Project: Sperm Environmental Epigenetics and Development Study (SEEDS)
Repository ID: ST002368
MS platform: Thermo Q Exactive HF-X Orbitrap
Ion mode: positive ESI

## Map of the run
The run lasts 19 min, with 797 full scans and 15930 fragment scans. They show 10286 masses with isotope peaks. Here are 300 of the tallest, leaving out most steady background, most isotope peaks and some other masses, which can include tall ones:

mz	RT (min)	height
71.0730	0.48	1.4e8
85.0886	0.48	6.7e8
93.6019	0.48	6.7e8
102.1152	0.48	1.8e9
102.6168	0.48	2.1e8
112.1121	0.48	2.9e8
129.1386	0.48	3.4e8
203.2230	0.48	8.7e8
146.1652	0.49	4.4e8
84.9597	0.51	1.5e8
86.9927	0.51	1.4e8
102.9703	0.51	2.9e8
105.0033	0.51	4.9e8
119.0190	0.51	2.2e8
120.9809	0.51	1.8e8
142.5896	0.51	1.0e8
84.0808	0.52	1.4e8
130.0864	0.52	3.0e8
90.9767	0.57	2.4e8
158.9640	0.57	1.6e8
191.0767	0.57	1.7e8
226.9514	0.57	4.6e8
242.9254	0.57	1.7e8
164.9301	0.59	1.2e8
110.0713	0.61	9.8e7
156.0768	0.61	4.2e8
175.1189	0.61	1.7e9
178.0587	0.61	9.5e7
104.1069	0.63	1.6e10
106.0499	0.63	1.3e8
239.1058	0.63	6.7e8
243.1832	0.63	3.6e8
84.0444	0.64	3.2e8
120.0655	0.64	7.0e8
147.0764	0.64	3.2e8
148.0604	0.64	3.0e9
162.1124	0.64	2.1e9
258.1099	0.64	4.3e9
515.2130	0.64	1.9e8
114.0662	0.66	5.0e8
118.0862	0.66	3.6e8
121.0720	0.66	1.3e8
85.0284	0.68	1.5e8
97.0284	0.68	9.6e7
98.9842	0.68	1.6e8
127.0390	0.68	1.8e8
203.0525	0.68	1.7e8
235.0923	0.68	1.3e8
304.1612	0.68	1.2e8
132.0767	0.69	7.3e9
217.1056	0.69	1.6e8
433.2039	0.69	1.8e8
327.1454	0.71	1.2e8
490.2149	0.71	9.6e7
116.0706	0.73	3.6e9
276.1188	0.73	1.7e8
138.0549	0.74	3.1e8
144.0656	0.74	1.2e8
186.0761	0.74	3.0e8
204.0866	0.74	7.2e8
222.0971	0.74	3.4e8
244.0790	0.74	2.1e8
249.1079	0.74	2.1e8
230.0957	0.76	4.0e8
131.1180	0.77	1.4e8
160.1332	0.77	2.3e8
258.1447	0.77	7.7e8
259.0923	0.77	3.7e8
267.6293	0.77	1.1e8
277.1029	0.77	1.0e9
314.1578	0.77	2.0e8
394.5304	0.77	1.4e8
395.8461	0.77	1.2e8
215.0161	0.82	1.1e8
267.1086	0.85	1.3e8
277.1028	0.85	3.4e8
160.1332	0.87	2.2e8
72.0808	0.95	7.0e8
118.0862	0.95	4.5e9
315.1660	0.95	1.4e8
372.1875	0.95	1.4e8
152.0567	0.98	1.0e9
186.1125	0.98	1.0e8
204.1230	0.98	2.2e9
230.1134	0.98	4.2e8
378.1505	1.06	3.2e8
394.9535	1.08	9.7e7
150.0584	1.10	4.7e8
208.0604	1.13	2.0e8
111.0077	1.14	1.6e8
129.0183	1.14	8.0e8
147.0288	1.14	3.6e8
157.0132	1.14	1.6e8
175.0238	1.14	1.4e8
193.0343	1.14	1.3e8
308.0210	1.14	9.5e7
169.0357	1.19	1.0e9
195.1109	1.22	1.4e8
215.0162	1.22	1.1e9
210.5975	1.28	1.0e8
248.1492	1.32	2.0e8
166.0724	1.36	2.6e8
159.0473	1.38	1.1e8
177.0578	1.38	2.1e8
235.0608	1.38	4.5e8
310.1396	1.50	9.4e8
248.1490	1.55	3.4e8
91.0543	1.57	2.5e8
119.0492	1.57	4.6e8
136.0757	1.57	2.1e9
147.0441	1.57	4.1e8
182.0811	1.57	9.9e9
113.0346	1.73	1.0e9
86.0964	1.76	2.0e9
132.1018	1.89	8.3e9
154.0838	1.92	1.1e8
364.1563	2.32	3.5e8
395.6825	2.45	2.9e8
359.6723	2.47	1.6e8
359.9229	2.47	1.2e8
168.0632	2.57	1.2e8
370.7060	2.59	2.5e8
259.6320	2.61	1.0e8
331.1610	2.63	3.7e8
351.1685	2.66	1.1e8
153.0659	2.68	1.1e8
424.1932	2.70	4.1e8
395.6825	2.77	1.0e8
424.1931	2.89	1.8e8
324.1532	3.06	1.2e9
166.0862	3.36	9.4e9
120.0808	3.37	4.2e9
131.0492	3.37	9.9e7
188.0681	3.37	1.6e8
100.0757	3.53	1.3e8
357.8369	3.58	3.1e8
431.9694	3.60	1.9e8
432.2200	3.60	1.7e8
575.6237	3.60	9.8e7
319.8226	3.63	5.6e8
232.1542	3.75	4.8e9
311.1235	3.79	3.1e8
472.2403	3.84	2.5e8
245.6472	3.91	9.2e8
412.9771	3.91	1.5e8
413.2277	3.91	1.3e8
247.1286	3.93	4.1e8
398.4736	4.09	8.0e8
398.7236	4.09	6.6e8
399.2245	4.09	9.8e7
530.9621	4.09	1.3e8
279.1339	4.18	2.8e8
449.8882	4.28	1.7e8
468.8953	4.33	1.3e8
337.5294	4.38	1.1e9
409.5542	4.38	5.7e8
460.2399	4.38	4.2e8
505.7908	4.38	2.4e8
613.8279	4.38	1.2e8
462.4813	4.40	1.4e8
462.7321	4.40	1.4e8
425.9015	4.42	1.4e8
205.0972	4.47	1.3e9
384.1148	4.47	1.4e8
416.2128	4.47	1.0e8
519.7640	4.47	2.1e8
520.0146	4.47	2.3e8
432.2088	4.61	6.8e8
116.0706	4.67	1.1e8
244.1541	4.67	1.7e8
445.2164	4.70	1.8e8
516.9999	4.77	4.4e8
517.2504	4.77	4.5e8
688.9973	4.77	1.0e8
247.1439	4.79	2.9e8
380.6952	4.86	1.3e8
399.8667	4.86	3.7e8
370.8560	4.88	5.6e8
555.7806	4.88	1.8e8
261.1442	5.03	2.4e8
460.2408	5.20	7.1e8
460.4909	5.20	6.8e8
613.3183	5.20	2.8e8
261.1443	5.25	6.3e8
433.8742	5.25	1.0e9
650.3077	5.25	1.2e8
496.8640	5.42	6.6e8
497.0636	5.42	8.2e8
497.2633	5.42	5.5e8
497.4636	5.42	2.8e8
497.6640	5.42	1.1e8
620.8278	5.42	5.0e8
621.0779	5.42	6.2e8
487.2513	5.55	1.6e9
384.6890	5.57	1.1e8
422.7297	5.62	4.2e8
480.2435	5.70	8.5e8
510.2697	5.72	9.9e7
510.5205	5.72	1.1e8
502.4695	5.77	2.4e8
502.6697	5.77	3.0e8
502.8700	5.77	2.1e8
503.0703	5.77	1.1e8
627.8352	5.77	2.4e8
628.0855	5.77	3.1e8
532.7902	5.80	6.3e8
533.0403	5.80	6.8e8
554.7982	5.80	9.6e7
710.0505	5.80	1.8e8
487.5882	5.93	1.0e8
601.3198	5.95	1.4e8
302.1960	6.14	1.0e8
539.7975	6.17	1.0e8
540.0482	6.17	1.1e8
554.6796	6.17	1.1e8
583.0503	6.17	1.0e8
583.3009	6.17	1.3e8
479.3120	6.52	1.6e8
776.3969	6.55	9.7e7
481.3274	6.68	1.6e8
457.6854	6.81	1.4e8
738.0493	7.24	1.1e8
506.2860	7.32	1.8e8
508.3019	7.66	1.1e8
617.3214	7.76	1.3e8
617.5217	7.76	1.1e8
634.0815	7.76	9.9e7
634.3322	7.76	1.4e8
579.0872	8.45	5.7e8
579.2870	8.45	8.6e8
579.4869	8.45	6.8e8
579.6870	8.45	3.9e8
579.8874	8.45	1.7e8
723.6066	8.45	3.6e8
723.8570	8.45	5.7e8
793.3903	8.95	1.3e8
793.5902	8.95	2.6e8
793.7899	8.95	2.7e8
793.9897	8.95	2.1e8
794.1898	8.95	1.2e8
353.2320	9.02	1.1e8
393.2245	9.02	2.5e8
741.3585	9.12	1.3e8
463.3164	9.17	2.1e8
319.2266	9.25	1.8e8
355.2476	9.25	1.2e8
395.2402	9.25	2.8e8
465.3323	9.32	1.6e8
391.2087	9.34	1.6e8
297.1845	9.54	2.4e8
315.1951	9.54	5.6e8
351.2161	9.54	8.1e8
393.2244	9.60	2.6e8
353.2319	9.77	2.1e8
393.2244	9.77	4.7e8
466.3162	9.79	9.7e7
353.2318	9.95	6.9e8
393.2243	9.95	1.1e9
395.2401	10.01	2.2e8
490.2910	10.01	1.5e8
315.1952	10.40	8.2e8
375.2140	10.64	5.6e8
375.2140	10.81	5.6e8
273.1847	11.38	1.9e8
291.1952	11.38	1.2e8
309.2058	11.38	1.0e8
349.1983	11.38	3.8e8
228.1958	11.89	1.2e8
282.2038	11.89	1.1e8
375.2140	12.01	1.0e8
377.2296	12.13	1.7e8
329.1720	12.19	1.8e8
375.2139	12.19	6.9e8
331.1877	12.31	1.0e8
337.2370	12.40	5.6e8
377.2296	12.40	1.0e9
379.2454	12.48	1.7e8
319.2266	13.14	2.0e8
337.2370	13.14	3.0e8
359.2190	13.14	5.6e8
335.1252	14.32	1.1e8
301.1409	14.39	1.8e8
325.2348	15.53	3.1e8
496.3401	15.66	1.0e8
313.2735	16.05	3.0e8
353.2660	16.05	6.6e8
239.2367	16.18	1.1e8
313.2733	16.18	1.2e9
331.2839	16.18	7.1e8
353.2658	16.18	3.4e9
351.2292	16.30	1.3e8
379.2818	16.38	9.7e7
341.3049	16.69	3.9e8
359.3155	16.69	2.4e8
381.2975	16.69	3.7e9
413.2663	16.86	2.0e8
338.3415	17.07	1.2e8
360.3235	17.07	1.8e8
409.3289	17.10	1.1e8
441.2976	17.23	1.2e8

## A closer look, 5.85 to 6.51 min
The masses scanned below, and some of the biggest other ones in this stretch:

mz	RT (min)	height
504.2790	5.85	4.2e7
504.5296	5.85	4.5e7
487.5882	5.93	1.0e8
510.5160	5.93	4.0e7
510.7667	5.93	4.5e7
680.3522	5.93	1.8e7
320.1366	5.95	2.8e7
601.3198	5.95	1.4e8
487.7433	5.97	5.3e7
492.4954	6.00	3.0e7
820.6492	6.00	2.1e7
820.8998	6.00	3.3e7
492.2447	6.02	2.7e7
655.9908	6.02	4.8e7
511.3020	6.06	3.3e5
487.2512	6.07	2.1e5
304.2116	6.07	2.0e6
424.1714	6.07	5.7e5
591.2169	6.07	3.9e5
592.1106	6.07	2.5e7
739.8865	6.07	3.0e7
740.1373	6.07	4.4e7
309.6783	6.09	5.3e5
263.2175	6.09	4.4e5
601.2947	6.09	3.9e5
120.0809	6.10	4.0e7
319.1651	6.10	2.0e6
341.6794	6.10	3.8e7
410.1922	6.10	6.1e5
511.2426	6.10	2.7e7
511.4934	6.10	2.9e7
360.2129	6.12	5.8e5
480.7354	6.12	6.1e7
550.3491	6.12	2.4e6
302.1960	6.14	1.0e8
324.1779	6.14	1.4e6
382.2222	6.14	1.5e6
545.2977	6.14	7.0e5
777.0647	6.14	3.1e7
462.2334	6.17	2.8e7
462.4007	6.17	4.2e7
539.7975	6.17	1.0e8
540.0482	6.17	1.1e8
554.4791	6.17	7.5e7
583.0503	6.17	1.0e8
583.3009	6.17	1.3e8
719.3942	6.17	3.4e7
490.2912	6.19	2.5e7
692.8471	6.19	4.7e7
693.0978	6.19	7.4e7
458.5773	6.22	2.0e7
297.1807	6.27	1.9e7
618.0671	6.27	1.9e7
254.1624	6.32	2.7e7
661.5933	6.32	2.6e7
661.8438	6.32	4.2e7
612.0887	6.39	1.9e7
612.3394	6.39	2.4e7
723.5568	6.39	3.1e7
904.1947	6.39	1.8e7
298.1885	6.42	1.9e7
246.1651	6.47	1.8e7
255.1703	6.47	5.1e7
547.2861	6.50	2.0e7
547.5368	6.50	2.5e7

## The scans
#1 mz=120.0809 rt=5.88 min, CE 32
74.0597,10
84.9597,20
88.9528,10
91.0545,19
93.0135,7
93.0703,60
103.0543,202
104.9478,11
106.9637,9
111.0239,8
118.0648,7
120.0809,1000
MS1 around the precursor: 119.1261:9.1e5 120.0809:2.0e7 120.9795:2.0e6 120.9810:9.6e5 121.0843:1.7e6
Ion formula C8H10N+; adduct and structure open. Possibly formed in the source. (p = 1.00).
Peak assignments:
- m/z 120.0809 C8H10N+ precursor
- m/z 103.0543 C8H7+ loss of NH3
- m/z 93.0703 C7H9+ loss of HCN
- m/z 91.0545 C7H7+ loss of CH3N

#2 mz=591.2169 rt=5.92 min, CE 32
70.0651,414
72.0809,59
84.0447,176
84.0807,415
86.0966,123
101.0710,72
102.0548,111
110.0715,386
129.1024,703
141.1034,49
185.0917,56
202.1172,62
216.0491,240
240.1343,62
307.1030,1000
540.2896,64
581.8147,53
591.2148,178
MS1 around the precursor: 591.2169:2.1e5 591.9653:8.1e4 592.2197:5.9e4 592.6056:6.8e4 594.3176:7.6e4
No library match. No confident formula. Small ions: 129.1024 C6H13N2O+, 110.0715 C5H8N3+, 102.0548 C4H8NO2+, 101.0710 C4H9N2O+, 86.0966 C5H12N+, 84.0807 C5H10N+, 84.0447 C4H6NO+, 72.0809 C4H10N+, 70.0651 C4H8N+. Often a marker: 110.0715 (histidine immonium), 84.0807 (lysine or pipecolate immonium), 84.0447 (glutamate or glutamine fragment); isomers are possible.

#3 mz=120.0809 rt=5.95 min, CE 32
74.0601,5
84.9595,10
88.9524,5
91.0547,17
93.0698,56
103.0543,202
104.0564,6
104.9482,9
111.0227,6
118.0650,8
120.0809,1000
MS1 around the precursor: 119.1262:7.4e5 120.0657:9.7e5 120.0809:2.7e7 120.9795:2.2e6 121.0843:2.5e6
Ion formula C8H10N+; adduct and structure open. Possibly formed in the source. (p = 1.00).
Peak assignments:
- m/z 120.0809 C8H10N+ precursor
- m/z 103.0543 C8H7+ loss of NH3
- m/z 93.0698 C7H9+ loss of HCN
- m/z 91.0547 C7H7+ loss of CH3N

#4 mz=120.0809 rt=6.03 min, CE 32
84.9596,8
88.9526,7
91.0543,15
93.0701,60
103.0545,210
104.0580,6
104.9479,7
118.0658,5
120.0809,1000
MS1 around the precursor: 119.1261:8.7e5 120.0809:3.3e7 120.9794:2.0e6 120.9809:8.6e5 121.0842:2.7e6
Ion formula C8H10N+; adduct and structure open. Possibly formed in the source. (p = 1.00).
Peak assignments:
- m/z 120.0809 C8H10N+ precursor
- m/z 103.0545 C8H7+ loss of NH3
- m/z 93.0701 C7H9+ loss of HCN
- m/z 91.0543 C7H7+ loss of CH3N

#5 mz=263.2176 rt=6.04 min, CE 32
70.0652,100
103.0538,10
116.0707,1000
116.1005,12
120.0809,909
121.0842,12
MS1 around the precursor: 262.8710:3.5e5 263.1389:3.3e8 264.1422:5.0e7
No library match. No confident formula. The spectrum may be mixed.

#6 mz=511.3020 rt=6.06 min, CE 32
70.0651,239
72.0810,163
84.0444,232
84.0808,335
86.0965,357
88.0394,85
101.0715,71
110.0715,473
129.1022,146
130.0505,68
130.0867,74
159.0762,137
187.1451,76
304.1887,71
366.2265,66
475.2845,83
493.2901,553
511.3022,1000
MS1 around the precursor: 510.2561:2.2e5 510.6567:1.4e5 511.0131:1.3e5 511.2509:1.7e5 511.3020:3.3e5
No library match. No confident formula. Small ions: 159.0762 C6H11N2O3+, 130.0867 C6H12NO2+, 130.0505 C5H8NO3+, 129.1022 C6H13N2O+, 110.0715 C5H8N3+, 101.0715 C4H9N2O+, 88.0394 C3H6NO2+, 86.0965 C5H12N+, 84.0808 C5H10N+, 84.0444 C4H6NO+, 72.0810 C4H10N+, 70.0651 C4H8N+. Often a marker: 110.0715 (histidine immonium), 86.0965 (leucine or isoleucine immonium), 84.0808 (lysine or pipecolate immonium); isomers are possible. The spectrum may be mixed.

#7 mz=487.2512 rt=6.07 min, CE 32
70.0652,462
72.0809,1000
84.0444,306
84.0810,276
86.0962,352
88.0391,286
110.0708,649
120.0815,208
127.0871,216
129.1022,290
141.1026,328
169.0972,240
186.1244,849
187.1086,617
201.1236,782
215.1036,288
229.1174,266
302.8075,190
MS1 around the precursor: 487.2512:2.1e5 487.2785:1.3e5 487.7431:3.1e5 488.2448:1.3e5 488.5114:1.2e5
Best ion formula, uncertain: C20H35N6O8+. The call may need more than this one scan. (p = 0.83) The spectrum may be mixed.
Ranked candidates for C20H34N6O8 [M+H]+:
- CC(NC(=O)C(N)CC(=O)O)C(=O)NCC(=O)N1CCCC1C(=O)NC(CCCCN)C(=O)O (in silico), p=15%
- other, p=85%
Peak assignments:
- m/z 229.1174 C8H15N5O3+•
- m/z 201.1236 C9H17N2O3+
- m/z 187.1086 C8H15N2O3+
- m/z 186.1244 C8H16N3O2+
- m/z 169.0972 C8H13N2O2+
- m/z 141.1026 C7H13N2O+
- m/z 129.1022 C6H13N2O+
- m/z 127.0871 C6H11N2O+
- m/z 120.0815 C8H10N+
- m/z 110.0708 C5H8N3+
- m/z 88.0391 C3H6NO2+
- m/z 86.0962 C5H12N+
- m/z 84.0810 C5H10N+
- m/z 84.0444 C4H6NO+
- m/z 72.0809 C4H10N+
- m/z 70.0652 C4H8N+

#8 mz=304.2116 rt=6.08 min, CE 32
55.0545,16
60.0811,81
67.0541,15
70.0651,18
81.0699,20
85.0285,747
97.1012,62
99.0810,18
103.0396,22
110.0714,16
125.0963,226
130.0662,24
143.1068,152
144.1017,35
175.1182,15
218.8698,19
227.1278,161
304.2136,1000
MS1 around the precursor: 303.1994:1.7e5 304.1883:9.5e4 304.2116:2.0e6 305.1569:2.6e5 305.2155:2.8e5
acylcarnitine; CAR 8:0;O; C15H29NO5; [M+H]+. The places of the oxygens and of any double bond are not determined.
Peak assignments:
- m/z 304.2136 C15H30NO5+ precursor
- m/z 227.1278 C12H19O4+
- m/z 144.1017 C7H14NO2+
- m/z 143.1068 C8H15O2+
- m/z 125.0963 C8H13O+
- m/z 97.1012 C7H13+
- m/z 85.0285 C4H5O2+
- m/z 60.0811 C3H10N+

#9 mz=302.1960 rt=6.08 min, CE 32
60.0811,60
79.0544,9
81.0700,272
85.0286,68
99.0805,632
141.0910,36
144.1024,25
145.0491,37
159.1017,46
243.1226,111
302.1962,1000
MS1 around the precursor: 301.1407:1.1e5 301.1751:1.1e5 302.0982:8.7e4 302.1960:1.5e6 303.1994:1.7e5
Ion formula C15H28NO5+; adduct and structure open. (p = 1.00).
Peak assignments:
- m/z 302.1962 C15H28NO5+ precursor
- m/z 243.1226 C12H19O5+ loss of C3H9N
- m/z 159.1017 C8H15O3+
- m/z 145.0491 C6H9O4+
- m/z 141.0910 C8H13O2+
- m/z 99.0805 C6H11O+
- m/z 85.0286 C4H5O2+
- m/z 81.0700 C6H9+
- m/z 60.0811 C3H10N+

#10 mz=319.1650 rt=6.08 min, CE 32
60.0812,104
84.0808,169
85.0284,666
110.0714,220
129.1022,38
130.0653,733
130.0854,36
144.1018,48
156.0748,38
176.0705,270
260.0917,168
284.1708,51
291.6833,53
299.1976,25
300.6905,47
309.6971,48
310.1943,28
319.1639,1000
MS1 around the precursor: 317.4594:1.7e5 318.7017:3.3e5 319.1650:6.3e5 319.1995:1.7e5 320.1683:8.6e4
Tentatively C[N+](C)(C)CC(CC(=O)[O-])OC(=O)Cc1c[nH]c2ccccc12 (C17H22N2O4, [M+H]+). (p = 0.64).
Ranked candidates for C17H22N2O4 [M+H]+:
- C[N+](C)(C)CC(CC(=O)[O-])OC(=O)Cc1c[nH]c2ccccc12, p=64%
- other, p=36%
Peak assignments:
- m/z 319.1639 C17H23N2O4+ precursor
- m/z 260.0917 C14H14NO4+ loss of C3H9N
- m/z 176.0705 C10H10NO2+
- m/z 144.1018 C7H14NO2+
- m/z 130.0854 C6H12NO2+
- m/z 130.0653 C9H8N+
- m/z 129.1022 C6H13N2O+
- m/z 85.0284 C4H5O2+
- m/z 84.0808 C5H10N+
- m/z 60.0812 C3H10N+

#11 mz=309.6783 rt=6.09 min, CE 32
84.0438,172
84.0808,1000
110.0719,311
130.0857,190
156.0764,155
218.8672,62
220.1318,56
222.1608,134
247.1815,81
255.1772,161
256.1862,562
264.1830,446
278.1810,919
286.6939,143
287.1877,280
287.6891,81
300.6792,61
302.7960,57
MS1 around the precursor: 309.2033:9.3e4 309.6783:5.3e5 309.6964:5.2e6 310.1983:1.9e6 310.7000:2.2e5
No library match. No confident formula. Small ions: 84.0808 C5H10N+. Often a marker: 84.0808 (lysine or pipecolate immonium); isomers are possible. The spectrum may be mixed.

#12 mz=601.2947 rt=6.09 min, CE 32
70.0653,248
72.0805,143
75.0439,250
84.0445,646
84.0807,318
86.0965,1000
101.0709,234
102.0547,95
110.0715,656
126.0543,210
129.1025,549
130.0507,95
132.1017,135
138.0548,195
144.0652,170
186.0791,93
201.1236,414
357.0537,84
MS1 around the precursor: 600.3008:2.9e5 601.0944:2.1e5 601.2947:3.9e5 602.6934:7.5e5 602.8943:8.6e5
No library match. No confident formula. Small ions: 144.0652 C6H10NO3+, 138.0548 C7H8NO2+, 132.1017 C6H14NO2+, 129.1025 C6H13N2O+, 110.0715 C5H8N3+, 102.0547 C4H8NO2+, 101.0709 C4H9N2O+, 86.0965 C5H12N+, 84.0807 C5H10N+, 84.0445 C4H6NO+, 75.0439 C3H7O2+, 72.0805 C4H10N+, 70.0653 C4H8N+. Often a marker: 110.0715 (histidine immonium), 86.0965 (leucine or isoleucine immonium), 84.0807 (lysine or pipecolate immonium); isomers are possible. The spectrum may be mixed.

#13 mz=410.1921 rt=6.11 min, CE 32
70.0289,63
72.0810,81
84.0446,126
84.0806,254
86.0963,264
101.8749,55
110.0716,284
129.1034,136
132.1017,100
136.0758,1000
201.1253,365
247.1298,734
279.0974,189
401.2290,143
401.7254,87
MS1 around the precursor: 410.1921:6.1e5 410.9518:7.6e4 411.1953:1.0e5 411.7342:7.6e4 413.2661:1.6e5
[M+H]+ of C19H27N3O7; a weak lead is Tyr-Asp-Leu, CC(C)CC(NC(=O)C(CC(=O)O)NC(=O)C(N)Cc1ccc(O)cc1)C(=O)O or something close to it. (p = 0.52).
Ranked candidates for C19H27N3O7 [M+H]+:
- Tyr-Asp-Leu, CC(C)CC(NC(=O)C(CC(=O)O)NC(=O)C(N)Cc1ccc(O)cc1)C(=O)O, p=6%
- Tyr-Asp-Ile, CCC(C)C(NC(=O)C(CC(=O)O)NC(=O)C(N)Cc1ccc(O)cc1)C(=O)O, p=4%
- other, p=90%
Peak assignments:
- m/z 279.0974 C13H15N2O5+
- m/z 247.1298 C10H19N2O5+
- m/z 201.1253 C12H15N3+•
- m/z 136.0758 C8H10NO+
- m/z 132.1017 C6H14NO2+
- m/z 110.0716 C5H8N3+
- m/z 86.0963 C5H12N+
- m/z 84.0806 C5H10N+
- m/z 84.0446 C4H6NO+
- m/z 72.0810 C4H10N+
- m/z 70.0289 C3H4NO+

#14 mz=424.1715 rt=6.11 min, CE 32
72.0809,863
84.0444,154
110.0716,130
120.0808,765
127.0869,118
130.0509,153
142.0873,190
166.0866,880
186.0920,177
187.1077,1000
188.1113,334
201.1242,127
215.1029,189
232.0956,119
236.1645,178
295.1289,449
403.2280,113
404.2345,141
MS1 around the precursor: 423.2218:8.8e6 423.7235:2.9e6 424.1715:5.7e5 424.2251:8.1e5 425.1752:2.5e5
Likely formula C19H25N3O8 ([M+H]+, ion C19H26N3O8+). (p = 0.75) Class: Carboxylic acids and derivatives. The spectrum may be mixed.
Ranked candidates for C19H25N3O8 [M+H]+:
- NC(CCC(=O)O)C(=O)NC(CCC(=O)NC(Cc1ccccc1)C(=O)O)C(=O)O, p=12%
- Glu-Glu-Phe, NC(CCC(=O)O)C(=O)NC(CCC(=O)O)C(=O)NC(Cc1ccccc1)C(=O)O, p=9%
- NC(CCC(=O)NC(CCC(=O)O)C(=O)NC(Cc1ccccc1)C(=O)O)C(=O)O (in silico), p=8%
- Phe-Glu-Glu, NC(Cc1ccccc1)C(=O)NC(CCC(=O)O)C(=O)NC(CCC(=O)O)C(=O)O, p=3%
- other, p=68%
Peak assignments:
- m/z 295.1289 C14H19N2O5+
- m/z 236.1645 C14H22NO2+
- m/z 215.1029 C9H15N2O4+
- m/z 201.1242 C9H17N2O3+
- m/z 187.1077 C8H15N2O3+
- m/z 186.0920 C12H12NO+
- m/z 166.0866 C9H12NO2+
- m/z 142.0873 C7H12NO2+
- m/z 130.0509 C5H8NO3+
- m/z 127.0869 C6H11N2O+
- m/z 120.0808 C8H10N+
- m/z 110.0716 C5H8N3+
- m/z 84.0444 C4H6NO+
- m/z 72.0809 C4H10N+

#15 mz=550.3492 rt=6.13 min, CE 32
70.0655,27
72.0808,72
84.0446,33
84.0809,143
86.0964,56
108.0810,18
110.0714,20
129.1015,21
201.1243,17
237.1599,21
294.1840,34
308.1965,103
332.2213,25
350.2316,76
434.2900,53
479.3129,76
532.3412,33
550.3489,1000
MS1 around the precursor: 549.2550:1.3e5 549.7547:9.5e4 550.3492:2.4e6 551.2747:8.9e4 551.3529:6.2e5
Best ion formula, uncertain: C29H48N3O7+. (p = 0.63).
Peak assignments:
- m/z 550.3489 C29H48N3O7+ precursor
- m/z 479.3129 C26H43N2O6+ loss of C3H5NO
- m/z 434.2900 C25H40NO5+
- m/z 350.2316 C20H32NO4+
- m/z 332.2213 C20H30NO3+
- m/z 308.1965 C16H26N3O3+
- m/z 237.1599 C13H21N2O2+
- m/z 201.1243 C9H17N2O3+
- m/z 129.1015 C6H13N2O+
- m/z 110.0714 C5H8N3+
- m/z 108.0810 C7H10N+
- m/z 86.0964 C5H12N+
- m/z 84.0809 C5H10N+
- m/z 84.0446 C4H6NO+
- m/z 72.0808 C4H10N+
- m/z 70.0655 C4H8N+

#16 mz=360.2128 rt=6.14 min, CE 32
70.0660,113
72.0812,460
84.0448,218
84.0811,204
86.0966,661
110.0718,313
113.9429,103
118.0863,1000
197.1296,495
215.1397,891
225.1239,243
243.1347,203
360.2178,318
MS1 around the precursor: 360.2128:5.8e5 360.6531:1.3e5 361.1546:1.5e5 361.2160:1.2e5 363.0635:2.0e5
[M+H]+ of C16H29N3O6; a weak lead is Glu-Ile-Val, CCC(C)C(NC(=O)C(N)CCC(=O)O)C(=O)NC(C(=O)O)C(C)C or something close to it. (p = 0.51). Class: Polypeptides.
Ranked candidates for C16H29N3O6 [M+H]+:
- Glu-Ile-Val, CCC(C)C(NC(=O)C(N)CCC(=O)O)C(=O)NC(C(=O)O)C(C)C, p=34%
- Glu-Leu-Val, CC(C)CC(NC(=O)C(N)CCC(=O)O)C(=O)NC(C(=O)O)C(C)C, p=9%
- other, p=57%
Peak assignments:
- m/z 243.1347 C11H19N2O4+
- m/z 225.1239 C11H17N2O3+
- m/z 215.1397 C10H19N2O3+
- m/z 118.0863 C5H12NO2+
- m/z 110.0718 C5H8N3+
- m/z 86.0966 C5H12N+
- m/z 84.0811 C5H10N+
- m/z 84.0448 C4H6NO+
- m/z 72.0812 C4H10N+
- m/z 70.0660 C4H8N+

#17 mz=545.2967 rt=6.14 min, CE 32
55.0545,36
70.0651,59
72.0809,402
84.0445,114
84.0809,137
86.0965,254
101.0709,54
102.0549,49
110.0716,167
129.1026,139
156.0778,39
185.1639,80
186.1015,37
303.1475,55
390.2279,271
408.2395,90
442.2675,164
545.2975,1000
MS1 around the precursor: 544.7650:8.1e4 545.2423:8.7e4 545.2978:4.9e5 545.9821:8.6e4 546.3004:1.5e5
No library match. Formula candidates: C28H41N4O7+ 0.49. Small ions: 129.1026 C6H13N2O+, 110.0716 C5H8N3+, 102.0549 C4H8NO2+, 101.0709 C4H9N2O+, 86.0965 C5H12N+, 84.0809 C5H10N+, 84.0445 C4H6NO+, 72.0809 C4H10N+, 70.0651 C4H8N+, 55.0545 C4H7+. Often a marker: 110.0716 (histidine immonium), 86.0965 (leucine or isoleucine immonium), 84.0809 (lysine or pipecolate immonium); isomers are possible.

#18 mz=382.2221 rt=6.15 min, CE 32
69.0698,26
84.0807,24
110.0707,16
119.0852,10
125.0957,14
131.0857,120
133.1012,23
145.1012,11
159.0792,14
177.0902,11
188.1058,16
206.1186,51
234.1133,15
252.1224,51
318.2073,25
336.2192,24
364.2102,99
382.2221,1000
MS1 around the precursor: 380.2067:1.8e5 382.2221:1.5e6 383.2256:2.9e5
Likely formula C20H31NO6 ([M+H]+, ion C20H32NO6+). (p = 0.84).
Peak assignments:
- m/z 382.2221 C20H32NO6+ precursor
- m/z 318.2073 C19H28NO3+ loss of CH2O2 + H2O
- m/z 252.1224 C13H18NO4+
- m/z 234.1133 C13H16NO3+
- m/z 206.1186 C12H16NO2+
- m/z 177.0902 C11H13O2+
- m/z 145.1012 C11H13+
- m/z 133.1012 C10H13+
- m/z 131.0857 C10H11+
- m/z 125.0957 C8H13O+
- m/z 119.0852 C9H11+
- m/z 84.0807 C5H10N+
- m/z 69.0698 C5H9+

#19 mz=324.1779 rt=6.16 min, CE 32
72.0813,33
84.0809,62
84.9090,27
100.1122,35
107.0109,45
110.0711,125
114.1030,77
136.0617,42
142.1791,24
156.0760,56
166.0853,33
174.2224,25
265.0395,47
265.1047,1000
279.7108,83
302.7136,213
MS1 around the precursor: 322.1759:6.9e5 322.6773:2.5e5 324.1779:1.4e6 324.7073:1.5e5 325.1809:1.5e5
Best ion formula, uncertain: C15H27NNaO5+. This scan alone may not settle the call. (p = 0.87).
Peak assignments:
- m/z 265.1047 C12H18NaO5+ loss of C3H9N
- m/z 107.0109 C4H4NaO2+
- m/z 84.0809 C5H10N+

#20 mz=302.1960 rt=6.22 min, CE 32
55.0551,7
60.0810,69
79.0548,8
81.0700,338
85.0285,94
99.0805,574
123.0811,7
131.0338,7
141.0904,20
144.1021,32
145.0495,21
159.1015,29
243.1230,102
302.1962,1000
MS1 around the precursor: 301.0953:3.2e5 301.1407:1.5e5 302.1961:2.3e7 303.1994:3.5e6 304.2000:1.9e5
Likely formula C15H27NO5 ([M+H]+, ion C15H28NO5+). (p = 0.94).
Ranked candidates for C15H27NO5 [M+H]+:
- CC1CCCC(CC(=O)OC(CC(=O)[O-])C[N+](C)(C)C)O1 (in silico), p=12%
- CCC1CCC(CC(=O)OC(CC(=O)[O-])C[N+](C)(C)C)O1 (in silico), p=3%
- other, p=85%
Peak assignments:
- m/z 302.1962 C15H28NO5+ precursor
- m/z 243.1230 C12H19O5+ loss of C3H9N
- m/z 159.1015 C8H15O3+
- m/z 144.1021 C7H14NO2+
- m/z 99.0805 C6H11O+
- m/z 85.0285 C4H5O2+
- m/z 81.0700 C6H9+
- m/z 60.0810 C3H10N+

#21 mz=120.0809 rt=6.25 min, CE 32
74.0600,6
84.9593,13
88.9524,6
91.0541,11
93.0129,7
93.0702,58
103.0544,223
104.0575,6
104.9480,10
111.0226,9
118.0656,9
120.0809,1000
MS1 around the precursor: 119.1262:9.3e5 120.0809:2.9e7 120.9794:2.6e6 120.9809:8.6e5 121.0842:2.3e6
Ion formula C8H10N+; adduct and structure open. (p = 1.00).
Peak assignments:
- m/z 120.0809 C8H10N+ precursor
- m/z 103.0544 C8H7+ loss of NH3
- m/z 93.0702 C7H9+ loss of HCN
- m/z 91.0541 C7H7+ loss of CH3N

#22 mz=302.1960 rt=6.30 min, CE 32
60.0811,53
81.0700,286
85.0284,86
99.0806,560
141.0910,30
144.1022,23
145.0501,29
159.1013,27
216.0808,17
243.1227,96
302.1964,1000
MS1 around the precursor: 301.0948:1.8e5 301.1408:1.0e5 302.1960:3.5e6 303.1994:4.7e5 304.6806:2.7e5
Ion formula C15H28NO5+; adduct and structure open. (p = 1.00).
Peak assignments:
- m/z 302.1964 C15H28NO5+ precursor
- m/z 243.1227 C12H19O5+ loss of C3H9N
- m/z 159.1013 C8H15O3+
- m/z 145.0501 C6H9O4+
- m/z 144.1022 C7H14NO2+
- m/z 141.0910 C8H13O2+
- m/z 99.0806 C6H11O+
- m/z 85.0284 C4H5O2+
- m/z 81.0700 C6H9+
- m/z 60.0811 C3H10N+

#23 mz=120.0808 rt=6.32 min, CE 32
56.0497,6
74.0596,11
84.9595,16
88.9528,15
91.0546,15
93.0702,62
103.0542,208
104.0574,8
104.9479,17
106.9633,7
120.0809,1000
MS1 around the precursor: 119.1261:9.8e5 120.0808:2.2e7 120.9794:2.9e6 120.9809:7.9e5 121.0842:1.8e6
Ion formula C8H10N+; adduct and structure open. (p = 1.00). Class: Organonitrogen compounds.
Peak assignments:
- m/z 120.0809 C8H10N+ precursor
- m/z 103.0542 C8H7+ loss of NH3
- m/z 93.0702 C7H9+ loss of HCN
- m/z 91.0546 C7H7+ loss of CH3N

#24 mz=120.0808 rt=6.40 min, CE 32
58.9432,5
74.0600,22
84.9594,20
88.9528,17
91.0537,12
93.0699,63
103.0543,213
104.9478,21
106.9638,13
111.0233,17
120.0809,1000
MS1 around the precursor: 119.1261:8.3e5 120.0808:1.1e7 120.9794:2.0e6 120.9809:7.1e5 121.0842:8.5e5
Ion formula C8H10N+; adduct and structure open. (p = 1.00).
Peak assignments:
- m/z 120.0809 C8H10N+ precursor
- m/z 103.0543 C8H7+ loss of NH3
- m/z 93.0699 C7H9+ loss of HCN
- m/z 91.0537 C7H7+ loss of CH3N

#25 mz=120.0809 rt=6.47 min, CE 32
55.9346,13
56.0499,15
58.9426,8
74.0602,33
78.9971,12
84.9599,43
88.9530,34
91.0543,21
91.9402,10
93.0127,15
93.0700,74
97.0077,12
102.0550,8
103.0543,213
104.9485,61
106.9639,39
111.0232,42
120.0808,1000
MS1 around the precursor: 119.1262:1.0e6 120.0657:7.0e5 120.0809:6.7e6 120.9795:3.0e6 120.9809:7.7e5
Ion formula C8H10N+; adduct and structure open. (p = 1.00). Class: Organonitrogen compounds.
Peak assignments:
- m/z 120.0808 C8H10N+ precursor
- m/z 103.0543 C8H7+ loss of NH3
- m/z 93.0700 C7H9+ loss of HCN
- m/z 91.0543 C7H7+ loss of CH3N
- m/z 56.0499 C3H6N+ loss of C5H4

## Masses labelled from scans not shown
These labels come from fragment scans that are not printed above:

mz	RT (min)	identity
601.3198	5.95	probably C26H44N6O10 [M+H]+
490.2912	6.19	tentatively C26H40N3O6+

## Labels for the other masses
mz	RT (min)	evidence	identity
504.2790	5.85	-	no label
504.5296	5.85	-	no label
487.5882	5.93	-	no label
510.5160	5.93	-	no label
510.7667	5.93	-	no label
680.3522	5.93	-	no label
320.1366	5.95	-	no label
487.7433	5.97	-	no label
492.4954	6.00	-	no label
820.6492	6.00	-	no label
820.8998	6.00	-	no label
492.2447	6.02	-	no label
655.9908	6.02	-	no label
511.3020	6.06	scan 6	no label
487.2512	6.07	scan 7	tentatively C20H35N6O8+ (the spectrum may be mixed)
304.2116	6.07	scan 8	CAR 8:0;O, C15H29NO5 [M+H]+
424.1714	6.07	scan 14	probably C19H25N3O8 [M+H]+ (the spectrum may be mixed)
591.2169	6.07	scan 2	no label
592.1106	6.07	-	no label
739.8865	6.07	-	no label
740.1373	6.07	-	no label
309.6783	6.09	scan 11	no label
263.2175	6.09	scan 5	no label
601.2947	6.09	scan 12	no label
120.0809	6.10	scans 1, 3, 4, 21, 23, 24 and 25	C8H10N+
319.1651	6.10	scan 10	tentatively C[N+](C)(C)CC(CC(=O)[O-])OC(=O)Cc1c[nH]c2ccccc12, C17H22N2O4 [M+H]+
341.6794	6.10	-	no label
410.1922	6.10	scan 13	tentatively Tyr-Asp-Leu or an isomer, C19H27N3O7 [M+H]+
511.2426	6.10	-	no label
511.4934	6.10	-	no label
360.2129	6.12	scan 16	tentatively Glu-Ile-Val or an isomer, C16H29N3O6 [M+H]+
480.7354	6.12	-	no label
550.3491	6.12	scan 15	tentatively C29H48N3O7+
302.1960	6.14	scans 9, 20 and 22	probably C15H27NO5 [M+H]+
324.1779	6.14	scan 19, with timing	probably [M+Na]+ of the molecule that gives 302.1960 (C15H27NO5)
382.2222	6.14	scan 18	probably C20H31NO6 [M+H]+
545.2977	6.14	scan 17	no label
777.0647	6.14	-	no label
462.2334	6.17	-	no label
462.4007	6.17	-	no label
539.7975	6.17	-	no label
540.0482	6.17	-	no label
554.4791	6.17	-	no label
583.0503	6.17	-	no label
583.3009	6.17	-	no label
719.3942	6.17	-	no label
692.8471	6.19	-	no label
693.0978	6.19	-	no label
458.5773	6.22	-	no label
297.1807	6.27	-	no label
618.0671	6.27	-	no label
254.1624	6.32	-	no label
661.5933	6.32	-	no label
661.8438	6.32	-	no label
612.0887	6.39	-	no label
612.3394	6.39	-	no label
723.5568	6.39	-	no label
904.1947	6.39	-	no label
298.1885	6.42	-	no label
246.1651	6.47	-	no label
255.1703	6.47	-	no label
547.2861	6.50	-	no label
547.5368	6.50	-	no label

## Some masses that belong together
- At 6.14 min, 2 masses probably come from one molecule, C15H27NO5: 302.1960 [M+H]+ and 324.1779 [M+Na]+.